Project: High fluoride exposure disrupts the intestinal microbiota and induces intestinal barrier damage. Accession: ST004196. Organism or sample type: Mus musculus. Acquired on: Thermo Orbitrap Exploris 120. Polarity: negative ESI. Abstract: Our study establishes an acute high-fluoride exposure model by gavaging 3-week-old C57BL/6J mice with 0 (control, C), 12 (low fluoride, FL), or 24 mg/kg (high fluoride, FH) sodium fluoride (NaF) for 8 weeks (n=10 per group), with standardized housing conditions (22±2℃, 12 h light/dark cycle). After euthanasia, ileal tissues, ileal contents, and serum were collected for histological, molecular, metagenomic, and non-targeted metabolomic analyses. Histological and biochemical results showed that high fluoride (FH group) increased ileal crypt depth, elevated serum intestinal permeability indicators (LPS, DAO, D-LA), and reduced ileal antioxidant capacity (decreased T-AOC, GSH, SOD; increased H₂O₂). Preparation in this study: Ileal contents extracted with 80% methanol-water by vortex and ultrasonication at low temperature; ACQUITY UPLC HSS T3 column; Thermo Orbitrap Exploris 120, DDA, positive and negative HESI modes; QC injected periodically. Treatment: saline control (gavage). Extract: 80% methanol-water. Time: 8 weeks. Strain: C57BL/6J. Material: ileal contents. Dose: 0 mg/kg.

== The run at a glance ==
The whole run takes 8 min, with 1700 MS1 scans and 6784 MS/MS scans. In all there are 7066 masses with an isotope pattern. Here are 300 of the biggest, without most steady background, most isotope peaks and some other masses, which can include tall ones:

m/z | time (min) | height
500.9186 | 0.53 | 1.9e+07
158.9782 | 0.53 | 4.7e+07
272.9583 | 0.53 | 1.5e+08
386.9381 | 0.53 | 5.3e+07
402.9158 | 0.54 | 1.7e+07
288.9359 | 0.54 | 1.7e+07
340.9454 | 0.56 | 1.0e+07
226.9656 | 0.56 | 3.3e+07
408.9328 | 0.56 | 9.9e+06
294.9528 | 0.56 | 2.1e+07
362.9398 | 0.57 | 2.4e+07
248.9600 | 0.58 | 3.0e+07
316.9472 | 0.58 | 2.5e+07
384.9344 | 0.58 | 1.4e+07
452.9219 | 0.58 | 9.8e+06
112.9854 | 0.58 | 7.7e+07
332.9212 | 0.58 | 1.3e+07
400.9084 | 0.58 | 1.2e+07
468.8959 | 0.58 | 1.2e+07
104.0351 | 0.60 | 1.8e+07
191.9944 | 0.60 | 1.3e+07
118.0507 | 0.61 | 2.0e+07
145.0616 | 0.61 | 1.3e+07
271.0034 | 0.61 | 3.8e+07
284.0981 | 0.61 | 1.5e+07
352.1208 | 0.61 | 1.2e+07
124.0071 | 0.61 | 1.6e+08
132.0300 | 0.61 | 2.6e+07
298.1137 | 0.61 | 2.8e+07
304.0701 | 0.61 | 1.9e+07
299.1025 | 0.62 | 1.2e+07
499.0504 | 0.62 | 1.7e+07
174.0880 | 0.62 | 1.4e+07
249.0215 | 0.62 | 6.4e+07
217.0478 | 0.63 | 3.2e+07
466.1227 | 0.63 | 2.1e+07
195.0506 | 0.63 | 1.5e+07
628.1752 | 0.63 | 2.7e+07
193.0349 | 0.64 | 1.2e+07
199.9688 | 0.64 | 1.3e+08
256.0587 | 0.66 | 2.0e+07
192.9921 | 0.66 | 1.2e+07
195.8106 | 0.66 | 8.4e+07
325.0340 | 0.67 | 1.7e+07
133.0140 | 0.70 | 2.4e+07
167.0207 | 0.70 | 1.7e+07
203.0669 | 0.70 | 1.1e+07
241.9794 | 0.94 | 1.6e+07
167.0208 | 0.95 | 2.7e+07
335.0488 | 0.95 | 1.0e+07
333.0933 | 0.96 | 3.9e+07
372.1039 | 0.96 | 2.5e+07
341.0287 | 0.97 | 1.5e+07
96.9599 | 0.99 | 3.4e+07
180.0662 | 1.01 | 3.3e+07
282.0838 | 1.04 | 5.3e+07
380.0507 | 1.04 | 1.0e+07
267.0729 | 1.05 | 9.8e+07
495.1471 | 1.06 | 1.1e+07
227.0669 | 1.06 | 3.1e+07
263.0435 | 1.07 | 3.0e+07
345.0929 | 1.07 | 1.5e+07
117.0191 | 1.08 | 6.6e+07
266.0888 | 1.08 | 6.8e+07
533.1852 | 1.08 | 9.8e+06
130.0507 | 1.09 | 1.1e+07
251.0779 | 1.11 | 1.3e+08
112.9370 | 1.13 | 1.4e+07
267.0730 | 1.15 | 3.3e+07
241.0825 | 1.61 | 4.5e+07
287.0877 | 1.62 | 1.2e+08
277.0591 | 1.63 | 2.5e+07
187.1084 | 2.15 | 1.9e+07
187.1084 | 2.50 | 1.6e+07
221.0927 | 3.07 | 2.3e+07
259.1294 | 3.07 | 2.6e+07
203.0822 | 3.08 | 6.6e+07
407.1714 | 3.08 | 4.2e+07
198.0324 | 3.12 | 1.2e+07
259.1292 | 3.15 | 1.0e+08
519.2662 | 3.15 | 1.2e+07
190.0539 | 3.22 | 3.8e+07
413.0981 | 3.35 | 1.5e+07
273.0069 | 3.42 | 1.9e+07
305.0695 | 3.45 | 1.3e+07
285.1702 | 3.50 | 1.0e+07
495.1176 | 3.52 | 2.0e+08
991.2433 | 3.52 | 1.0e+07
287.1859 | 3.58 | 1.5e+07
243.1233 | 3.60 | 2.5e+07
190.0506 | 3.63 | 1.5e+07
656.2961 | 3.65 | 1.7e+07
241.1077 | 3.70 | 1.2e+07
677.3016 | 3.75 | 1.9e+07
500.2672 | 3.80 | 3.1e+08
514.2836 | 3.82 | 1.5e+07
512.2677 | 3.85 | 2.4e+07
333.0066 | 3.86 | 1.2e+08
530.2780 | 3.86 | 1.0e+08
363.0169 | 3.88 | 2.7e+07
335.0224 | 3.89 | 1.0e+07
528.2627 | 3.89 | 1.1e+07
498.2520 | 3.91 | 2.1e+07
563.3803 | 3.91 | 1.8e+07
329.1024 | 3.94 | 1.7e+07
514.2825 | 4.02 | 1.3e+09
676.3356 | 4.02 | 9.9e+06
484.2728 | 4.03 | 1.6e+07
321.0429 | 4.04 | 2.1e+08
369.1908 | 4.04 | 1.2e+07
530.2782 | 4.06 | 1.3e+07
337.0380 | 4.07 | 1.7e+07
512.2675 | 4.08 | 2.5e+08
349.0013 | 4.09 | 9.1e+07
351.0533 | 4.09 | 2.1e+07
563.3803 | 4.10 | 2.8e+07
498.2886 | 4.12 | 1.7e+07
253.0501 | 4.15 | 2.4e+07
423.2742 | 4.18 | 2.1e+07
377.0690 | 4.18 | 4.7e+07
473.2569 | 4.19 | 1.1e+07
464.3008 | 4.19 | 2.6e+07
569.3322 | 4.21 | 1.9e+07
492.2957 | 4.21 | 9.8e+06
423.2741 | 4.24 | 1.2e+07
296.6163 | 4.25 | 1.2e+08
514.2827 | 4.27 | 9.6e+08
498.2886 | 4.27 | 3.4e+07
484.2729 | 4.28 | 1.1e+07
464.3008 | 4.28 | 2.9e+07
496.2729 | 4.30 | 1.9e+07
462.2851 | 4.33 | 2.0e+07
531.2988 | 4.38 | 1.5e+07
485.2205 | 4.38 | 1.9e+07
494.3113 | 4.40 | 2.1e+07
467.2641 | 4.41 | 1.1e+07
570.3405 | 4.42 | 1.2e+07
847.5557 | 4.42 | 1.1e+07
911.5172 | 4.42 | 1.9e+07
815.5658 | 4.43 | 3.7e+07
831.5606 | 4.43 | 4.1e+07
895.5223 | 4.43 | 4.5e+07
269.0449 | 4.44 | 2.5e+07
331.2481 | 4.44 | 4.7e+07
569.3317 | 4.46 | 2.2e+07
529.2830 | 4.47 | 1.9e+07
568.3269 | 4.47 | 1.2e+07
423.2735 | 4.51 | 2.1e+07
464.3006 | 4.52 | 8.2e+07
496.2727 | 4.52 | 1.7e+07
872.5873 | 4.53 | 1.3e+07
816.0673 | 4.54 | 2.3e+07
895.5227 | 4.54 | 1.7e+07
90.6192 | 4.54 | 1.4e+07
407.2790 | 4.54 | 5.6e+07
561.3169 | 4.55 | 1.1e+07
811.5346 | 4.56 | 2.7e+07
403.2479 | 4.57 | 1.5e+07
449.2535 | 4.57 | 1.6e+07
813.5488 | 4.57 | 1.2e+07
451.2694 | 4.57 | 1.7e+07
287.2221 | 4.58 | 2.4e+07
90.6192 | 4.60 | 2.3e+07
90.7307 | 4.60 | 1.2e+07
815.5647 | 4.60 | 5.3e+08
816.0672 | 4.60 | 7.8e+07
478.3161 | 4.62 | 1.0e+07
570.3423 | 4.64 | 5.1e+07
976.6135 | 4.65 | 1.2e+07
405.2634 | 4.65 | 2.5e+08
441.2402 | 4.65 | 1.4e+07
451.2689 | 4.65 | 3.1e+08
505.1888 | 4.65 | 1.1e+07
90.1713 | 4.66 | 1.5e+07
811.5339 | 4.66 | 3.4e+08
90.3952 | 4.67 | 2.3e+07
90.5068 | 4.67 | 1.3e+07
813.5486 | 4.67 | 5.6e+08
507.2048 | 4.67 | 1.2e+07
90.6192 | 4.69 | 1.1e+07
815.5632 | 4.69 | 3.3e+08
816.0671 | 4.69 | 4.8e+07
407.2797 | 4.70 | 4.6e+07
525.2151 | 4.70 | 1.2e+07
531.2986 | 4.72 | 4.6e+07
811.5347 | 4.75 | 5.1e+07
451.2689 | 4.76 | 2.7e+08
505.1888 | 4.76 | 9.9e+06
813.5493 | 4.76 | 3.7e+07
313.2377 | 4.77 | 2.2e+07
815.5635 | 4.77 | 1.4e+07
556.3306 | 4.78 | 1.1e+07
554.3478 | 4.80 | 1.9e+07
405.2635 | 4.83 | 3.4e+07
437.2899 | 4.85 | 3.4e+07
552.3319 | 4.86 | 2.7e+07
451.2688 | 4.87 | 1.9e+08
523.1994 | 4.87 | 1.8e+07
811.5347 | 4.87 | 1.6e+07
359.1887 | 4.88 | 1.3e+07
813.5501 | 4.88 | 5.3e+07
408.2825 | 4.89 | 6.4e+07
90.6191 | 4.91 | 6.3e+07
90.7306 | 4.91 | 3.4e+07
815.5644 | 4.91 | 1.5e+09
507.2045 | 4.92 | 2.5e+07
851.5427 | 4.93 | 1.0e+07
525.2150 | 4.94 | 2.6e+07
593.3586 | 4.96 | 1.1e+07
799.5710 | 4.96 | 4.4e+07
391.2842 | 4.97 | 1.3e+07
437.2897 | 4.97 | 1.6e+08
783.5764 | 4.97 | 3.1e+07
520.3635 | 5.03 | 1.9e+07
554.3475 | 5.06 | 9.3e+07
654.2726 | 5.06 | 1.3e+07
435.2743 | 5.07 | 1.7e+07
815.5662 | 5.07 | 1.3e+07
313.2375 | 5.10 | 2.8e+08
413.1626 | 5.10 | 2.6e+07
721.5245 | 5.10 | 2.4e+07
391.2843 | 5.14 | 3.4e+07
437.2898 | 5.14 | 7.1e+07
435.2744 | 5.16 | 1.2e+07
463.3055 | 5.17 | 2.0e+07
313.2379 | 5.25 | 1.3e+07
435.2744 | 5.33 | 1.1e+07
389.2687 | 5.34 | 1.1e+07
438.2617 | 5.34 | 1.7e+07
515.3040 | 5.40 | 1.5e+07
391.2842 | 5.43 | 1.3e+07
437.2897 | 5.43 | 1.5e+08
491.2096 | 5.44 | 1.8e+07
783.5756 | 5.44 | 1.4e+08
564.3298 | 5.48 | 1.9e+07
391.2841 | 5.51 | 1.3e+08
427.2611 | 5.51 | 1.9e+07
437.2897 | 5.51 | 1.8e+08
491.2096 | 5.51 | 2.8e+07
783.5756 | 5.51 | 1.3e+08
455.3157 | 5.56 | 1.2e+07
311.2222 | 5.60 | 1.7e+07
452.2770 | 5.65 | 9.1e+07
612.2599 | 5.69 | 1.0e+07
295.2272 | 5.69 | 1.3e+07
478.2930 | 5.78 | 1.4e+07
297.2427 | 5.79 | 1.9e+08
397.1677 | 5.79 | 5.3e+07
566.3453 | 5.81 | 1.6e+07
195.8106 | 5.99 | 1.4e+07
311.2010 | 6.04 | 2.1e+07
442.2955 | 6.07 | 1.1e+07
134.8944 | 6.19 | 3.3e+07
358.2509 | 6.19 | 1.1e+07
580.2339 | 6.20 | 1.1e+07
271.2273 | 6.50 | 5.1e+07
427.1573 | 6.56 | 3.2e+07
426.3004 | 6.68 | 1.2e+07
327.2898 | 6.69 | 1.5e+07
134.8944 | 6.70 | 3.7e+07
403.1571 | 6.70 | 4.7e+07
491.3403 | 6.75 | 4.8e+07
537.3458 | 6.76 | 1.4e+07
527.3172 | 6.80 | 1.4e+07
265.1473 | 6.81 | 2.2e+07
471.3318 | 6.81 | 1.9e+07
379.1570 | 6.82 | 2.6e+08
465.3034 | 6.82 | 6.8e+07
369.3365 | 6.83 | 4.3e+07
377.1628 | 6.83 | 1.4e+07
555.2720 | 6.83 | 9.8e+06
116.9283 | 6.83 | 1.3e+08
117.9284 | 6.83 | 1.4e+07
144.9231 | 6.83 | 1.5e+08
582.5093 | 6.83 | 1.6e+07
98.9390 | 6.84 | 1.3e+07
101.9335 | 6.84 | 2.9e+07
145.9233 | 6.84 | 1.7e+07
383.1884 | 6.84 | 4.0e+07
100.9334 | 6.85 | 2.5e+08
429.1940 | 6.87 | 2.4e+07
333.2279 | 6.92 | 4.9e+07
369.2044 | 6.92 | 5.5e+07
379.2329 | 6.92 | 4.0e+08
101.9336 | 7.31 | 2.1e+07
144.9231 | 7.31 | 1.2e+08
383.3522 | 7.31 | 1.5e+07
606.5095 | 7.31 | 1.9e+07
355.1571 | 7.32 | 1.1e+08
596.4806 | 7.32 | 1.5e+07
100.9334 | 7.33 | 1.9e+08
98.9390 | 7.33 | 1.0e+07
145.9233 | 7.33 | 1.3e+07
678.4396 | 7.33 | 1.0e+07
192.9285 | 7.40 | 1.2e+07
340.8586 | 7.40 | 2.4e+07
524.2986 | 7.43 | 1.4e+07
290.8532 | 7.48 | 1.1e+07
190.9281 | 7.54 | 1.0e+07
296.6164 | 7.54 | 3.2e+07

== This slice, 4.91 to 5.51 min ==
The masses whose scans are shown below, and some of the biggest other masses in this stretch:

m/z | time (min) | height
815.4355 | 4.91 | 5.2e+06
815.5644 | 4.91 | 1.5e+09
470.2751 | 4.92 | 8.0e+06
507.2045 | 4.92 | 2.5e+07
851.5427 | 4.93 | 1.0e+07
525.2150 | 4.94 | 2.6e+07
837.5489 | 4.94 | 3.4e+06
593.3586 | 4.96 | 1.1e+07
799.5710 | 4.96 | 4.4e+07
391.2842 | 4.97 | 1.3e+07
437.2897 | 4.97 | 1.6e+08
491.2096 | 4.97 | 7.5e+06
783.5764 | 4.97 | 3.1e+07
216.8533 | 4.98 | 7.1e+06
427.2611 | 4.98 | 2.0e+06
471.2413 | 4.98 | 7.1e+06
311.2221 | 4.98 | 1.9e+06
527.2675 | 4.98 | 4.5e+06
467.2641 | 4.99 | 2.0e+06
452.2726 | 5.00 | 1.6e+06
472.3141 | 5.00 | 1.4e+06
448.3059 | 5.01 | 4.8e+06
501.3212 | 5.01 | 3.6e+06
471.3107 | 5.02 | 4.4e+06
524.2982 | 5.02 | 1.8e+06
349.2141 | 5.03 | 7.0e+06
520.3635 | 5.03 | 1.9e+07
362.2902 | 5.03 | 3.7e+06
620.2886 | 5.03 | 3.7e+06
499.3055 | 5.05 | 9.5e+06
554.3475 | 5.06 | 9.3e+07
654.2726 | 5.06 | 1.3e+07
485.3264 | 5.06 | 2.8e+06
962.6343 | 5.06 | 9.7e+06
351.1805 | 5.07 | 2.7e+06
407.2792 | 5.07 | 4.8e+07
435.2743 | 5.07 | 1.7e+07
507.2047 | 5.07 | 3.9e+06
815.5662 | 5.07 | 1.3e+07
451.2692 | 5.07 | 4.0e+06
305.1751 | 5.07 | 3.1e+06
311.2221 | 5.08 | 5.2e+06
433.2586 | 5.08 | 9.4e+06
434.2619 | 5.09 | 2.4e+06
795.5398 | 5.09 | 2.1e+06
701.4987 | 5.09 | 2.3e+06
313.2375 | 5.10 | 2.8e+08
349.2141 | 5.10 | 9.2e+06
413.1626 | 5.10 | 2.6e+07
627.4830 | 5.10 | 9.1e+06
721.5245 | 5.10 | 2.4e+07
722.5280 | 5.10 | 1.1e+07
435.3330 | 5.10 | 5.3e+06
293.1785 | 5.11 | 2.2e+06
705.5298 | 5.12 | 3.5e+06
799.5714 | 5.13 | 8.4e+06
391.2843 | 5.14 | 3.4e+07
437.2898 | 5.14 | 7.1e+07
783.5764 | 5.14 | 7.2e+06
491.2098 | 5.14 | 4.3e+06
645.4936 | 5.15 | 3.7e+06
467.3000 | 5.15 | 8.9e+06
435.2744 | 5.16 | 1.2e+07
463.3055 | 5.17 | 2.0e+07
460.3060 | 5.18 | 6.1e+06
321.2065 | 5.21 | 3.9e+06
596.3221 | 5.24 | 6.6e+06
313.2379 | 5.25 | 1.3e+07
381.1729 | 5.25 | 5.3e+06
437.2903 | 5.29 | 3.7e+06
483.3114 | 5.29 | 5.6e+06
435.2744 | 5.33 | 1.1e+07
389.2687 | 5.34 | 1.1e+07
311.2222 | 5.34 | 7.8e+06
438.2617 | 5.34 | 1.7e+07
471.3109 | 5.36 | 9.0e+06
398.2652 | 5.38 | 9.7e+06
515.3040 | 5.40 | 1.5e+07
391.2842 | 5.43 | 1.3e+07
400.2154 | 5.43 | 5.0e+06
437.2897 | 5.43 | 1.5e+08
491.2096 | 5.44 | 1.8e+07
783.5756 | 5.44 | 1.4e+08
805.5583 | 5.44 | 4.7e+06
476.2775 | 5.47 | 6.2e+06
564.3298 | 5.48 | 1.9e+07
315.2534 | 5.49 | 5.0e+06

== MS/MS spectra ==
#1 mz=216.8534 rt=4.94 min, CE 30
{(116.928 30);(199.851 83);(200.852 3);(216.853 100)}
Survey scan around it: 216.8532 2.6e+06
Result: Likely inorganic or metal-containing ion. Confidence 0.80.

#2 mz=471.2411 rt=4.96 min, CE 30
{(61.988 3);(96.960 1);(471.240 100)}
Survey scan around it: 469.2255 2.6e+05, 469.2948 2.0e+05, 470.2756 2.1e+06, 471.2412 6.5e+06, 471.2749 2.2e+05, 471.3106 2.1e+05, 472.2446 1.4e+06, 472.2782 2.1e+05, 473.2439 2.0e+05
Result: Tentative composition C24H39O7S-.

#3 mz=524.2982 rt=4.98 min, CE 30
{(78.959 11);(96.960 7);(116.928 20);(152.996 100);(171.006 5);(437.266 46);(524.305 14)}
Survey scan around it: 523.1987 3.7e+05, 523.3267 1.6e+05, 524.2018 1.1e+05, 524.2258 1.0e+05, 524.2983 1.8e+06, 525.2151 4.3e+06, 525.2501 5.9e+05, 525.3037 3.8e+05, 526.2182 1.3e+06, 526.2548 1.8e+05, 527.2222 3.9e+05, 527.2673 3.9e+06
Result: LPS 18:0, C24H48NO9P, [M-H]- (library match). The spectrum gives chain length, not branching or attachment site. Compound class: lysophosphatidylserine.
Peak formulas, by exact mass: m/z 78.959 O3P-; m/z 152.996 C3H6O5P-; m/z 171.006 C3H8O6P-; m/z 437.266 C21H42O7P-

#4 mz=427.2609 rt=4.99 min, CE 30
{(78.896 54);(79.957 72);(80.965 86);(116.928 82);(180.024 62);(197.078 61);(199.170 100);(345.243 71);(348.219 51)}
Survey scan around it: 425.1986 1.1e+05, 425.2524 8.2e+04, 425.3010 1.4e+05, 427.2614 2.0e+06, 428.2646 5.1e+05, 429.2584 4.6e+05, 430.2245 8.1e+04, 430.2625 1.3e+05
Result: Composition C24H40ClO4-; not identified further. This scan alone may not settle the call. Much of the strong signal is not assigned to this ion.

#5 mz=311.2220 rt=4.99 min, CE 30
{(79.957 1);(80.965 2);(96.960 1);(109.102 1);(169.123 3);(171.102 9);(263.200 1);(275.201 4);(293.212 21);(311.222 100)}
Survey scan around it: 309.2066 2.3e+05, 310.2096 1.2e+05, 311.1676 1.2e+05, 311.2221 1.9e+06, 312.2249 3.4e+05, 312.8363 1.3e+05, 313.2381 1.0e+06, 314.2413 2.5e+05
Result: A weak lead: FA 18:2;O2, C18H32O4, [M-H]-. Confidence 0.65.
Peak formulas, by exact mass: m/z 109.102 C8H13-; m/z 169.123 C10H17O2-; m/z 171.102 C9H15O3-; m/z 263.200 C17H27O2-; m/z 275.201 C18H27O2-; m/z 293.212 C18H29O3-; m/z 311.222 precursor

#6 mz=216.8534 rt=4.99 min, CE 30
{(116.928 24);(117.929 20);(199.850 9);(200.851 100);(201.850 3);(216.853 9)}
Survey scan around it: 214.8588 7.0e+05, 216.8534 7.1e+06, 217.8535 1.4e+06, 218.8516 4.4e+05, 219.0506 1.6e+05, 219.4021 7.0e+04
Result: Likely inorganic or metal-containing ion. Confidence 0.80.

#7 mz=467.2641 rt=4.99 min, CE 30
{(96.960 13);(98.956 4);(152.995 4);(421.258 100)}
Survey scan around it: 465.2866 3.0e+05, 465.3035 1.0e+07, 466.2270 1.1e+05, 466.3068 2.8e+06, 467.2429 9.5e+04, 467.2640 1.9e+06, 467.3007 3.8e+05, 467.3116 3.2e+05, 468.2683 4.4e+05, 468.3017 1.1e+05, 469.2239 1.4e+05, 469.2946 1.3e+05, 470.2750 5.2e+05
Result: Composition C25H39O8-; not identified further. Confidence 1.00. Likely class: Steroids and steroid derivatives.
Peak formulas, by exact mass: m/z 421.258 C24H37O6-

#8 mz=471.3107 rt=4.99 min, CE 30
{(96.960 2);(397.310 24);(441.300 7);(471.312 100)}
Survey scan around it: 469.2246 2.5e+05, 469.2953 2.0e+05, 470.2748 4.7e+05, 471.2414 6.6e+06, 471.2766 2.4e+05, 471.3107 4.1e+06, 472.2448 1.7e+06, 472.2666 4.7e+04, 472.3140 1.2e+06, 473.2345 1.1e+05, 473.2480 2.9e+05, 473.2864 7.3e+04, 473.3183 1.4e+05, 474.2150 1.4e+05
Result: Composition C29H43O5-; not identified further. Confidence 0.99.
Peak formulas, by exact mass: m/z 397.310 C27H41O2-; m/z 441.300 C28H41O4-; m/z 471.312 precursor

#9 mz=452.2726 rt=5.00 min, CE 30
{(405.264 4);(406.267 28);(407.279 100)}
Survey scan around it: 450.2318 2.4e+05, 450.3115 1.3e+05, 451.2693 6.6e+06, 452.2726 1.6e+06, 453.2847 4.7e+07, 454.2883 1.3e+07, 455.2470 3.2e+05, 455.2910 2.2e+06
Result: Composition C25H39O7-; not identified further. Confidence 0.98. Likely class: Steroids and steroid derivatives. The selected precursor is its M+1 isotope peak.

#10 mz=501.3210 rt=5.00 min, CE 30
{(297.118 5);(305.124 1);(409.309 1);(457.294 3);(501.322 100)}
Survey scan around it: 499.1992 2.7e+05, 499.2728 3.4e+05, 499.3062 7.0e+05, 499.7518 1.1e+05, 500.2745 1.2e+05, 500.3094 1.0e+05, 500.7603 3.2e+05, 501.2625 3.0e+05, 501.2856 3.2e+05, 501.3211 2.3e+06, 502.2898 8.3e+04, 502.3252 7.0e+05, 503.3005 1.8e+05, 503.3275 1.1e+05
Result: Tentative composition C30H45O6-.

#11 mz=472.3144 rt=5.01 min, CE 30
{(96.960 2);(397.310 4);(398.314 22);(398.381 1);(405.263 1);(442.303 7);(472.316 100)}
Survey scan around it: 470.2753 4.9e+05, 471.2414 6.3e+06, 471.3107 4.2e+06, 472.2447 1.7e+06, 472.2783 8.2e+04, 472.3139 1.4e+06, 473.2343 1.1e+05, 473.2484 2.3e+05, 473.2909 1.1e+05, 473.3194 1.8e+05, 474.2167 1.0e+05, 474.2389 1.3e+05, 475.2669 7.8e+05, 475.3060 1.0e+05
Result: Tentative composition C29H43O5-. The selected precursor is its M+1 isotope peak. The spectrum may be mixed.

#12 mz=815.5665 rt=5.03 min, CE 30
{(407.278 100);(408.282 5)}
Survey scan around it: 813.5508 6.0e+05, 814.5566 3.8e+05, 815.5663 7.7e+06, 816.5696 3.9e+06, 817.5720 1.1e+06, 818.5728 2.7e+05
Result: Composition C48H79O10-; not identified further. Confidence 0.98. Likely class: Steroids and steroid derivatives.
Peak formulas, by exact mass: m/z 407.278 C24H39O5-

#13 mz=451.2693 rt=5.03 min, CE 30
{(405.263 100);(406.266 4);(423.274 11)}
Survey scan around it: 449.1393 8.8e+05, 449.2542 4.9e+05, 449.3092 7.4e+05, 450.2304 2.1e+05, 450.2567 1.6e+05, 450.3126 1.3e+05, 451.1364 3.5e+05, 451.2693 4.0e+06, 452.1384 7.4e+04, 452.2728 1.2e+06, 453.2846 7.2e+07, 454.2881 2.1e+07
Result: Composition C25H39O7-; not identified further. Confidence 1.00. Likely class: Steroids and steroid derivatives.
Peak formulas, by exact mass: m/z 405.263 C24H37O5-; m/z 423.274 C24H39O6-

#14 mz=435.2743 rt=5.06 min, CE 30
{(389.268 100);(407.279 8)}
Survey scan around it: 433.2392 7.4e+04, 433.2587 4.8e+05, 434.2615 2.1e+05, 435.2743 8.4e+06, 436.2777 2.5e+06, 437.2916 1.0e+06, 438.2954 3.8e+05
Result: Composition C25H39O6-; not identified further. Confidence 1.00. Likely class: Steroids and steroid derivatives.
Peak formulas, by exact mass: m/z 389.268 C24H37O4-; m/z 407.279 C24H39O5-

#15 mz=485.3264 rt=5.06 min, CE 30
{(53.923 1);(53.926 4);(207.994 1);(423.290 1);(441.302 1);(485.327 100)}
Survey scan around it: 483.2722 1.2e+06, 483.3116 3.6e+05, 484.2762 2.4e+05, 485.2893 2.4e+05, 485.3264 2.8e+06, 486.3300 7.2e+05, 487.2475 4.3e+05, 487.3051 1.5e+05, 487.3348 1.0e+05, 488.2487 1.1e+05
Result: Tentative composition C30H45O5-. This ion alone may not settle the call.

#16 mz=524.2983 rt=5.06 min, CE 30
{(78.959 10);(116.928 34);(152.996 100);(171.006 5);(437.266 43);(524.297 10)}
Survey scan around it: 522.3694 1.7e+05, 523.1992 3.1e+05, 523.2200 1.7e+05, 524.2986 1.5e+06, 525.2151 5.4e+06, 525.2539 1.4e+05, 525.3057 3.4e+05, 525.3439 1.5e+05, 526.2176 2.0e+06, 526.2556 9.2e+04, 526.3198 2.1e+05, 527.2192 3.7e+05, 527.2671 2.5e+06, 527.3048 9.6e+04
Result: C24H48NO9P, seen as [M-H]-: LPS 18:0. Class: lysophosphatidylserine.
Peak formulas, by exact mass: m/z 78.959 O3P-; m/z 152.996 C3H6O5P-; m/z 171.006 C3H8O6P-; m/z 437.266 C21H42O7P-; m/z 524.297 precursor

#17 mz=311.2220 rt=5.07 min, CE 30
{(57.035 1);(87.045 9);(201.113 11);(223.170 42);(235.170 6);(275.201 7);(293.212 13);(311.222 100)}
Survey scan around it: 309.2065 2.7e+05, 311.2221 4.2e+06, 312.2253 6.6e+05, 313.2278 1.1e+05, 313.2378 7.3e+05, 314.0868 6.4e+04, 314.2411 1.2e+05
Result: Composition C18H31O4-; not identified further. Confidence 1.00. Likely class: Fatty Acyls. Possibly formed in the source.
Peak formulas, by exact mass: m/z 87.045 C4H7O2-; m/z 201.113 C10H17O4-; m/z 223.170 C14H23O2-; m/z 235.170 C15H23O2-; m/z 275.201 C18H27O2-; m/z 293.212 C18H29O3-; m/z 311.222 precursor

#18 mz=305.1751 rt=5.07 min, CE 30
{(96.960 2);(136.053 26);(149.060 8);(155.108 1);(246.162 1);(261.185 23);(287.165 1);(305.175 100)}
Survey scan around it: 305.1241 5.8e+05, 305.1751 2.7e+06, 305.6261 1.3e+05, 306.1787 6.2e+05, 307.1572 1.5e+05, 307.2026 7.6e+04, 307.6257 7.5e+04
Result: Composition C18H25O4-; not identified further. Confidence 1.00.
Peak formulas, by exact mass: m/z 136.053 C8H8O2-•; m/z 149.060 C9H9O2-; m/z 155.108 C9H15O2-; m/z 261.185 C17H25O2-; m/z 287.165 C18H23O3-; m/z 305.175 precursor

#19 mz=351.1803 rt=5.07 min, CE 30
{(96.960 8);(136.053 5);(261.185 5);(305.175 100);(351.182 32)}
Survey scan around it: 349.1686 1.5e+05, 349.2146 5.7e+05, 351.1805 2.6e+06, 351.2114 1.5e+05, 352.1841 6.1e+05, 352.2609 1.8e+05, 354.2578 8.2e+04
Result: Composition C19H27O6-; not identified further. Confidence 0.99.
Peak formulas, by exact mass: m/z 261.185 C17H25O2-; m/z 305.175 C18H25O4-; m/z 351.182 precursor

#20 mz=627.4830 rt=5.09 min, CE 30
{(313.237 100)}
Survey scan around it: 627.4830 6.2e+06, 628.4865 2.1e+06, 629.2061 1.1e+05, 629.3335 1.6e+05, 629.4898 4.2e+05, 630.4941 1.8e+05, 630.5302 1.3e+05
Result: Composition C36H67O8-; not identified further. Confidence 0.96. Likely class: Fatty Acyls.
Peak formulas, by exact mass: m/z 313.237 C18H33O4-

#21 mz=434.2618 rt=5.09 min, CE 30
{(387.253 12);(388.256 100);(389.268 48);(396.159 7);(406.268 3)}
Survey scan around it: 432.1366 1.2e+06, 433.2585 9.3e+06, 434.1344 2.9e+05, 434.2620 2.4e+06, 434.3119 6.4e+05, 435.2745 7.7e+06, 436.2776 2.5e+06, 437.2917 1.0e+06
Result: Tentative composition C25H37O6-. The selected precursor is its M+1 isotope peak.

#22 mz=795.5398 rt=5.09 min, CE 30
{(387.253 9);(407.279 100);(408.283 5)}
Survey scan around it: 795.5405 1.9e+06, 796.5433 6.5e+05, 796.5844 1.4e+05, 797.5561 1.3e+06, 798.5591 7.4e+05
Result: C48H75O9-; most likely C48H76O9 as [M-H]-. No structure assigned. Confidence 0.82. Likely class: Steroids and steroid derivatives.
Peak formulas, by exact mass: m/z 387.253 C24H35O4-; m/z 407.279 C24H39O5-
Candidates for C48H76O9 [M-H]-, with the chance of each: CC(CCC(=O)O)C1CCC2C3C(O)CC4CC(OC(=O)CCC(C)C5CCC6C7C(O)CC8CC(O)CCC8(C)C7CC(O)C56C)CCC4(C)C3CC(=O)C12C (in silico), p=0.12; something else, p=0.88

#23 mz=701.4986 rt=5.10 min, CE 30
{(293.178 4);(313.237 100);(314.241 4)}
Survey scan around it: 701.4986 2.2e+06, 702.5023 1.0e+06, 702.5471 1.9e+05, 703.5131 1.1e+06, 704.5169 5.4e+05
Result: C42H69O8-; most likely C42H70O8 as [M-H]-. No structure assigned. Confidence 0.86.
Peak formulas, by exact mass: m/z 313.237 C18H33O4-
Candidates for C42H70O8 [M-H]-, with the chance of each: CC(CCC(=O)O)C1CCC2C3C(O)CC4CC(OC(=O)CCCCCCCCCCCCCCCCC(=O)O)CCC4(C)C3CC(=O)C12C (in silico), p=0.15; something else, p=0.85

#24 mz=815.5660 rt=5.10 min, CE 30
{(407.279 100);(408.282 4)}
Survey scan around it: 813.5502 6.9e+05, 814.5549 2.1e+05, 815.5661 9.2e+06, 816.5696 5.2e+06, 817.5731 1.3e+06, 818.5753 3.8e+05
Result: Composition C48H79O10-; not identified further. Confidence 0.98. Likely class: Steroids and steroid derivatives.
Peak formulas, by exact mass: m/z 407.279 C24H39O5-

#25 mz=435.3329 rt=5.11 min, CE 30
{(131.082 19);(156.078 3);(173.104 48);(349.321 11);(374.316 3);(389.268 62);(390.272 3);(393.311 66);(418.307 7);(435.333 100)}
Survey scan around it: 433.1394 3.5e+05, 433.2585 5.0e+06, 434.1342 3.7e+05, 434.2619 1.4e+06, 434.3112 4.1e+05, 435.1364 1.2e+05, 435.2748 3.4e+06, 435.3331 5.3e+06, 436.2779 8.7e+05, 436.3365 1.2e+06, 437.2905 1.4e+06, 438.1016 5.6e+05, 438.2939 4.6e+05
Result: Composition C24H43N4O3-; not identified further. Confidence 1.00. Likely class: Carboxylic acids and derivatives.
Peak formulas, by exact mass: m/z 131.082 C5H11N2O2-; m/z 156.078 C6H10N3O2-; m/z 173.104 C6H13N4O2-; m/z 349.321 C22H41N2O-; m/z 374.316 C23H40N3O-; m/z 389.268 C22H35N3O3-•; m/z 393.311 C23H41N2O3-; m/z 418.307 C24H40N3O3-; m/z 435.333 precursor

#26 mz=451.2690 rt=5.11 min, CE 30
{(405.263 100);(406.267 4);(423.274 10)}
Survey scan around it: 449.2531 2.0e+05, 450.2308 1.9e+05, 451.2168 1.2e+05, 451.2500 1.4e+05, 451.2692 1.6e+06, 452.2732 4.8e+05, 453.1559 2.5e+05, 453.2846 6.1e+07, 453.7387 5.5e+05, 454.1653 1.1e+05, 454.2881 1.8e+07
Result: Composition C25H39O7-; not identified further. Confidence 1.00. Likely class: Steroids and steroid derivatives.
Peak formulas, by exact mass: m/z 405.263 C24H37O5-; m/z 423.274 C24H39O6-

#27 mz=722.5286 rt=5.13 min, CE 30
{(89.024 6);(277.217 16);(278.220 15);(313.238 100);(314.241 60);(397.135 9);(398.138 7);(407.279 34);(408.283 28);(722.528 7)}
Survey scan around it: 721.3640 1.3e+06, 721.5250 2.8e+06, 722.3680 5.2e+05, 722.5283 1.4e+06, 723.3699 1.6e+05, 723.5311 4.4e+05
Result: No confident match or formula.

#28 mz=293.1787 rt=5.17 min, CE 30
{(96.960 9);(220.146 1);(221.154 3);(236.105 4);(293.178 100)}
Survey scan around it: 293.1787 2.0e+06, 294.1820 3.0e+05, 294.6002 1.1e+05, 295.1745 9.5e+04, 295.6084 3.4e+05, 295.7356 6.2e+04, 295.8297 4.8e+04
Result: Tentatively Myristyl sulfate, CCCCCCCCCCCCCCOS(=O)(=O)O or a related isomer (C14H30O4S, [M-H]-). Confidence 0.51. Likely class: Organic sulfuric acids and derivatives.
Peak formulas, by exact mass: m/z 96.960 HO4S-; m/z 221.154 C14H21O2-; m/z 293.178 precursor

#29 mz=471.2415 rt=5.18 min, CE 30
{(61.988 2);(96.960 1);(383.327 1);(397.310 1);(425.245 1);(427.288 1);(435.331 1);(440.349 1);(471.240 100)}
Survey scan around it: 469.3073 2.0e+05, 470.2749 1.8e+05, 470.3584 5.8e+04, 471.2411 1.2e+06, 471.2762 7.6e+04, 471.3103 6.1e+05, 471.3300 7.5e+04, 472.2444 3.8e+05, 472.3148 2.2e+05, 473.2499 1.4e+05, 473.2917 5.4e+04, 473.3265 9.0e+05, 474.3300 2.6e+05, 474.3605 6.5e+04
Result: Composition C24H39O7S-; not identified further. This scan alone may not settle the call.

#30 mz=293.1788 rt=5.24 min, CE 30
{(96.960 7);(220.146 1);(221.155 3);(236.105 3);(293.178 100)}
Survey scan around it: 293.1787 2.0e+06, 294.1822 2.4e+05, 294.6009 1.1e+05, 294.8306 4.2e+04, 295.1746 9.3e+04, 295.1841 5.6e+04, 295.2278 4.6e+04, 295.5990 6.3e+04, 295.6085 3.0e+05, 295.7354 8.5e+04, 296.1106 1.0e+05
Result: Tentatively Myristyl sulfate, CCCCCCCCCCCCCCOS(=O)(=O)O or a related isomer (C14H30O4S, [M-H]-). Confidence 0.51. Likely class: Organic sulfuric acids and derivatives.
Peak formulas, by exact mass: m/z 96.960 HO4S-; m/z 221.155 C14H21O2-; m/z 293.178 precursor

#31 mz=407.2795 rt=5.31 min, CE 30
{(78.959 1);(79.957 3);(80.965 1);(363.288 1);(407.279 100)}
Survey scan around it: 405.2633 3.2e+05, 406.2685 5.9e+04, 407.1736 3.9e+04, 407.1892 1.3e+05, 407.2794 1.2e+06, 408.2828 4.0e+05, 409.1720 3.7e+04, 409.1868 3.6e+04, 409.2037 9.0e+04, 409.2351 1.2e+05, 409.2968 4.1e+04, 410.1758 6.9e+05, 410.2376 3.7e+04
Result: Tentative composition C24H39O5-. This scan alone may not settle the call.

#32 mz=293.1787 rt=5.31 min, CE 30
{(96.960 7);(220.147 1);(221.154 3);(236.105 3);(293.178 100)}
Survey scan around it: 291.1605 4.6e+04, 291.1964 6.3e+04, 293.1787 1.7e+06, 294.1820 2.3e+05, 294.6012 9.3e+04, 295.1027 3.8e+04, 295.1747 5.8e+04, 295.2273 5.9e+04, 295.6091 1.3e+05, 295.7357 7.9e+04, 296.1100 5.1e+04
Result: Tentatively Myristyl sulfate, CCCCCCCCCCCCCCOS(=O)(=O)O or a related isomer (C14H30O4S, [M-H]-). Confidence 0.51. Likely class: Organic sulfuric acids and derivatives.
Peak formulas, by exact mass: m/z 96.960 HO4S-; m/z 221.154 C14H21O2-; m/z 293.178 precursor

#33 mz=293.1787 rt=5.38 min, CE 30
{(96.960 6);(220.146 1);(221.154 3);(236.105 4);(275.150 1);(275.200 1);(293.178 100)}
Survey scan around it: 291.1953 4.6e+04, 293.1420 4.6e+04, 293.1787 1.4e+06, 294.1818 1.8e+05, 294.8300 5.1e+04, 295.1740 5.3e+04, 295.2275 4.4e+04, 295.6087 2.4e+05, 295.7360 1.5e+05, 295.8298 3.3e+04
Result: Tentatively Myristyl sulfate, CCCCCCCCCCCCCCOS(=O)(=O)O or a related isomer (C14H30O4S, [M-H]-). Confidence 0.63. Likely class: Organic sulfuric acids and derivatives. This scan alone may not settle the call.
Peak formulas, by exact mass: m/z 96.960 HO4S-; m/z 221.154 C14H21O2-; m/z 293.178 precursor

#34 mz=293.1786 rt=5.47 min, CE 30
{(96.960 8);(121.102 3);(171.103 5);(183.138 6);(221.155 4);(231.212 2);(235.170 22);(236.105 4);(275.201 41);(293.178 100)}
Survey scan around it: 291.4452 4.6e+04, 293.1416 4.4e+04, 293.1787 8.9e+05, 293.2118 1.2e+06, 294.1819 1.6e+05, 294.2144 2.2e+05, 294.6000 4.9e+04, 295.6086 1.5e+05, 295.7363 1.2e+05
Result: C14H29O4S-; most likely C14H30O4S as [M-H]-. No structure assigned. The spectrum may be mixed.

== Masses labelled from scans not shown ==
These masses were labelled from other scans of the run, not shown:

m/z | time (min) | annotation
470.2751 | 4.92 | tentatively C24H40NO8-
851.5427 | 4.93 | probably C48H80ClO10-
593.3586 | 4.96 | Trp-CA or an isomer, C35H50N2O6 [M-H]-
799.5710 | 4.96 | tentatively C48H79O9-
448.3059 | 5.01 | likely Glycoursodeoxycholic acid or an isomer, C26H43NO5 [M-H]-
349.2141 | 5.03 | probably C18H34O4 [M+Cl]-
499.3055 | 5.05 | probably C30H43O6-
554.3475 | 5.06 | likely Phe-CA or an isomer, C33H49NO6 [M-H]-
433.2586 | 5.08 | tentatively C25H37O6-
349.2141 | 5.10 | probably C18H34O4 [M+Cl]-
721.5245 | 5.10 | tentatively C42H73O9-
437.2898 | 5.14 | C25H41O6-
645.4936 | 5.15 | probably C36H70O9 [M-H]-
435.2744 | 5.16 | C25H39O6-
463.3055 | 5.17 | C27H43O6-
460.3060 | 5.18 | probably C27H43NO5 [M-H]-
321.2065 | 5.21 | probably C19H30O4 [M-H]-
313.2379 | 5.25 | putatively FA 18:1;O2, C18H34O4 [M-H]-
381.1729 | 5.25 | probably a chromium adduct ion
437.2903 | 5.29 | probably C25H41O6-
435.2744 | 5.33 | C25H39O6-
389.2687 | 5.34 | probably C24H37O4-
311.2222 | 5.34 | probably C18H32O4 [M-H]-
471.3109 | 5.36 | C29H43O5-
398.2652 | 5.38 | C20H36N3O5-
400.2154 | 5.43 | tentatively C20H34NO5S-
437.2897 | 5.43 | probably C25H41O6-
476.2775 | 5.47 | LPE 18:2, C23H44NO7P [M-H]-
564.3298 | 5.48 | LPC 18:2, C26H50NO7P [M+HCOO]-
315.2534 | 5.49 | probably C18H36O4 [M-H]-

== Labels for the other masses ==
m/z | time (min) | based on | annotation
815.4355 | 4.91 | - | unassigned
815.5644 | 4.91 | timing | probably [M-H]- of the molecule that gives 851.5427 (C48H80O10)
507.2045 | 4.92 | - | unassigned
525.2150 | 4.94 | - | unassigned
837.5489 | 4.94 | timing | probably [M+Na-2H]- of the molecule that gives 851.5427 (C48H80O10)
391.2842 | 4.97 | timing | probably [M-H]- of the molecule that gives 427.2611 (C24H40O4)
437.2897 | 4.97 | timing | probably [M+HCOO]- of the molecule that gives 427.2611 (C24H40O4)
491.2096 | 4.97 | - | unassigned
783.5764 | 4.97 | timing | probably [2M-H]- of the molecule that gives 427.2611 (C24H40O4)
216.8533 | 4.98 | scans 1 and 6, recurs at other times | probably an inorganic or metal-containing ion (perhaps background, or a peak's tail)
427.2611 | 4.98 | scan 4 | probably C24H40ClO4- (the spectrum may be mixed), which with 391.2842, 437.2897 and 783.5764 fits [M+Cl]- of C24H40O4
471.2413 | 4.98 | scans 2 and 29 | tentatively C24H39O7S-
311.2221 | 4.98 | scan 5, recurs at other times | tentatively FA 18:2;O2, C18H32O4 [M-H]- (perhaps background, or a peak's tail)
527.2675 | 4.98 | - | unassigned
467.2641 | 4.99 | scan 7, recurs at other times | C25H39O8- (perhaps background, or a peak's tail)
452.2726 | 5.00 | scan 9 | perhaps an isotope peak of C25H39O7-
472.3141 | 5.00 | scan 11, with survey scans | probably an isotope peak of 471.3107
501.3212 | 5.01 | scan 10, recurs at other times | tentatively C30H45O6- (perhaps background, or a peak's tail)
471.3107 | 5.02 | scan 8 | C29H43O5-
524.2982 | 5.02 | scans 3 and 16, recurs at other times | putatively LPS 18:0, C24H48NO9P [M-H]- (perhaps background, or a peak's tail)
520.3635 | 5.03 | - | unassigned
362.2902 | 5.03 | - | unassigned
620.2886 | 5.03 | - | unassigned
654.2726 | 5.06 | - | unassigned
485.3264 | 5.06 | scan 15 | tentatively C30H45O5-
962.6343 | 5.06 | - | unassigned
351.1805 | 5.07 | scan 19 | C19H27O6-
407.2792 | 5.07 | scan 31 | tentatively C24H39O5-
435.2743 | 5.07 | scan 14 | C25H39O6-
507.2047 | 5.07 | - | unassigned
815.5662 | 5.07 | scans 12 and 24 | C48H79O10-
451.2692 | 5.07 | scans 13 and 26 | C25H39O7-
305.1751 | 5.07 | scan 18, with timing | C18H25O4-, probably an in-source fragment of the molecule that gives 351.1805 (C19H27O6-)
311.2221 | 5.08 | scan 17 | C18H31O4-
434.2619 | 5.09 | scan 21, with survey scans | probably an isotope peak of 433.2586
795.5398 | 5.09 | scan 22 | probably C48H76O9 [M-H]-
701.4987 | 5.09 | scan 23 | probably C42H70O8 [M-H]-
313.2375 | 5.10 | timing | probably [M-H]- of the molecule that gives 349.2141 (C18H34O4)
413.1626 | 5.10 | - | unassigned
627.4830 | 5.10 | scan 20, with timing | probably [2M-H]- of the molecule that gives 349.2141 (C18H34O4)
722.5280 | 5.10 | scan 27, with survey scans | probably an isotope peak of 721.5245
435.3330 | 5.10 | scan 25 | C24H43N4O3-
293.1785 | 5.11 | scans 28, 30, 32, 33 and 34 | tentatively Myristyl sulfate or an isomer, C14H30O4S [M-H]-, usually a lab contaminant
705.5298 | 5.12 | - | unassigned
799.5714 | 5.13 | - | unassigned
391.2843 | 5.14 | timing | probably [M-H]- of the molecule that gives 437.2898 (C24H40O4)
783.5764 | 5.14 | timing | probably [2M-H]- of the molecule that gives 437.2898 (C24H40O4)
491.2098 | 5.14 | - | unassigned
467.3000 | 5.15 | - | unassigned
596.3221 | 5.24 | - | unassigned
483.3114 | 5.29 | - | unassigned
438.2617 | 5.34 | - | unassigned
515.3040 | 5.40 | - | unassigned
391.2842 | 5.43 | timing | probably [M-H]- of the molecule that gives 437.2897 (C24H40O4)
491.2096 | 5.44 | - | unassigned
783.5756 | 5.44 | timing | probably [2M-H]- of the molecule that gives 437.2897 (C24H40O4)
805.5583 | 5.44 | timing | probably [2M+Na-2H]- of the molecule that gives 437.2897 (C24H40O4)

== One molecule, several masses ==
- At 4.93 min, 3 masses probably come from one molecule, C48H80O10: 851.5427 [M+Cl]-, 815.5644 [M-H]- and 837.5489 [M+Na-2H]-.
- At 4.98 min, 4 masses probably come from one molecule, C24H40O4: 427.2611 [M+Cl]-, 391.2842 [M-H]-, 437.2897 [M+HCOO]- and 783.5764 [2M-H]-.
- At 5.10 min, 3 masses probably come from one molecule, C18H34O4: 349.2141 [M+Cl]-, 313.2375 [M-H]- and 627.4830 [2M-H]-.
- At 5.14 min, 3 masses probably come from one molecule, C24H40O4: 437.2898 [M+HCOO]-, 391.2843 [M-H]- and 783.5764 [2M-H]-.
- At 5.43 min, 4 masses probably come from one molecule, C24H40O4: 437.2897 [M+HCOO]-, 391.2842 [M-H]-, 783.5756 [2M-H]- and 805.5583 [2M+Na-2H]-.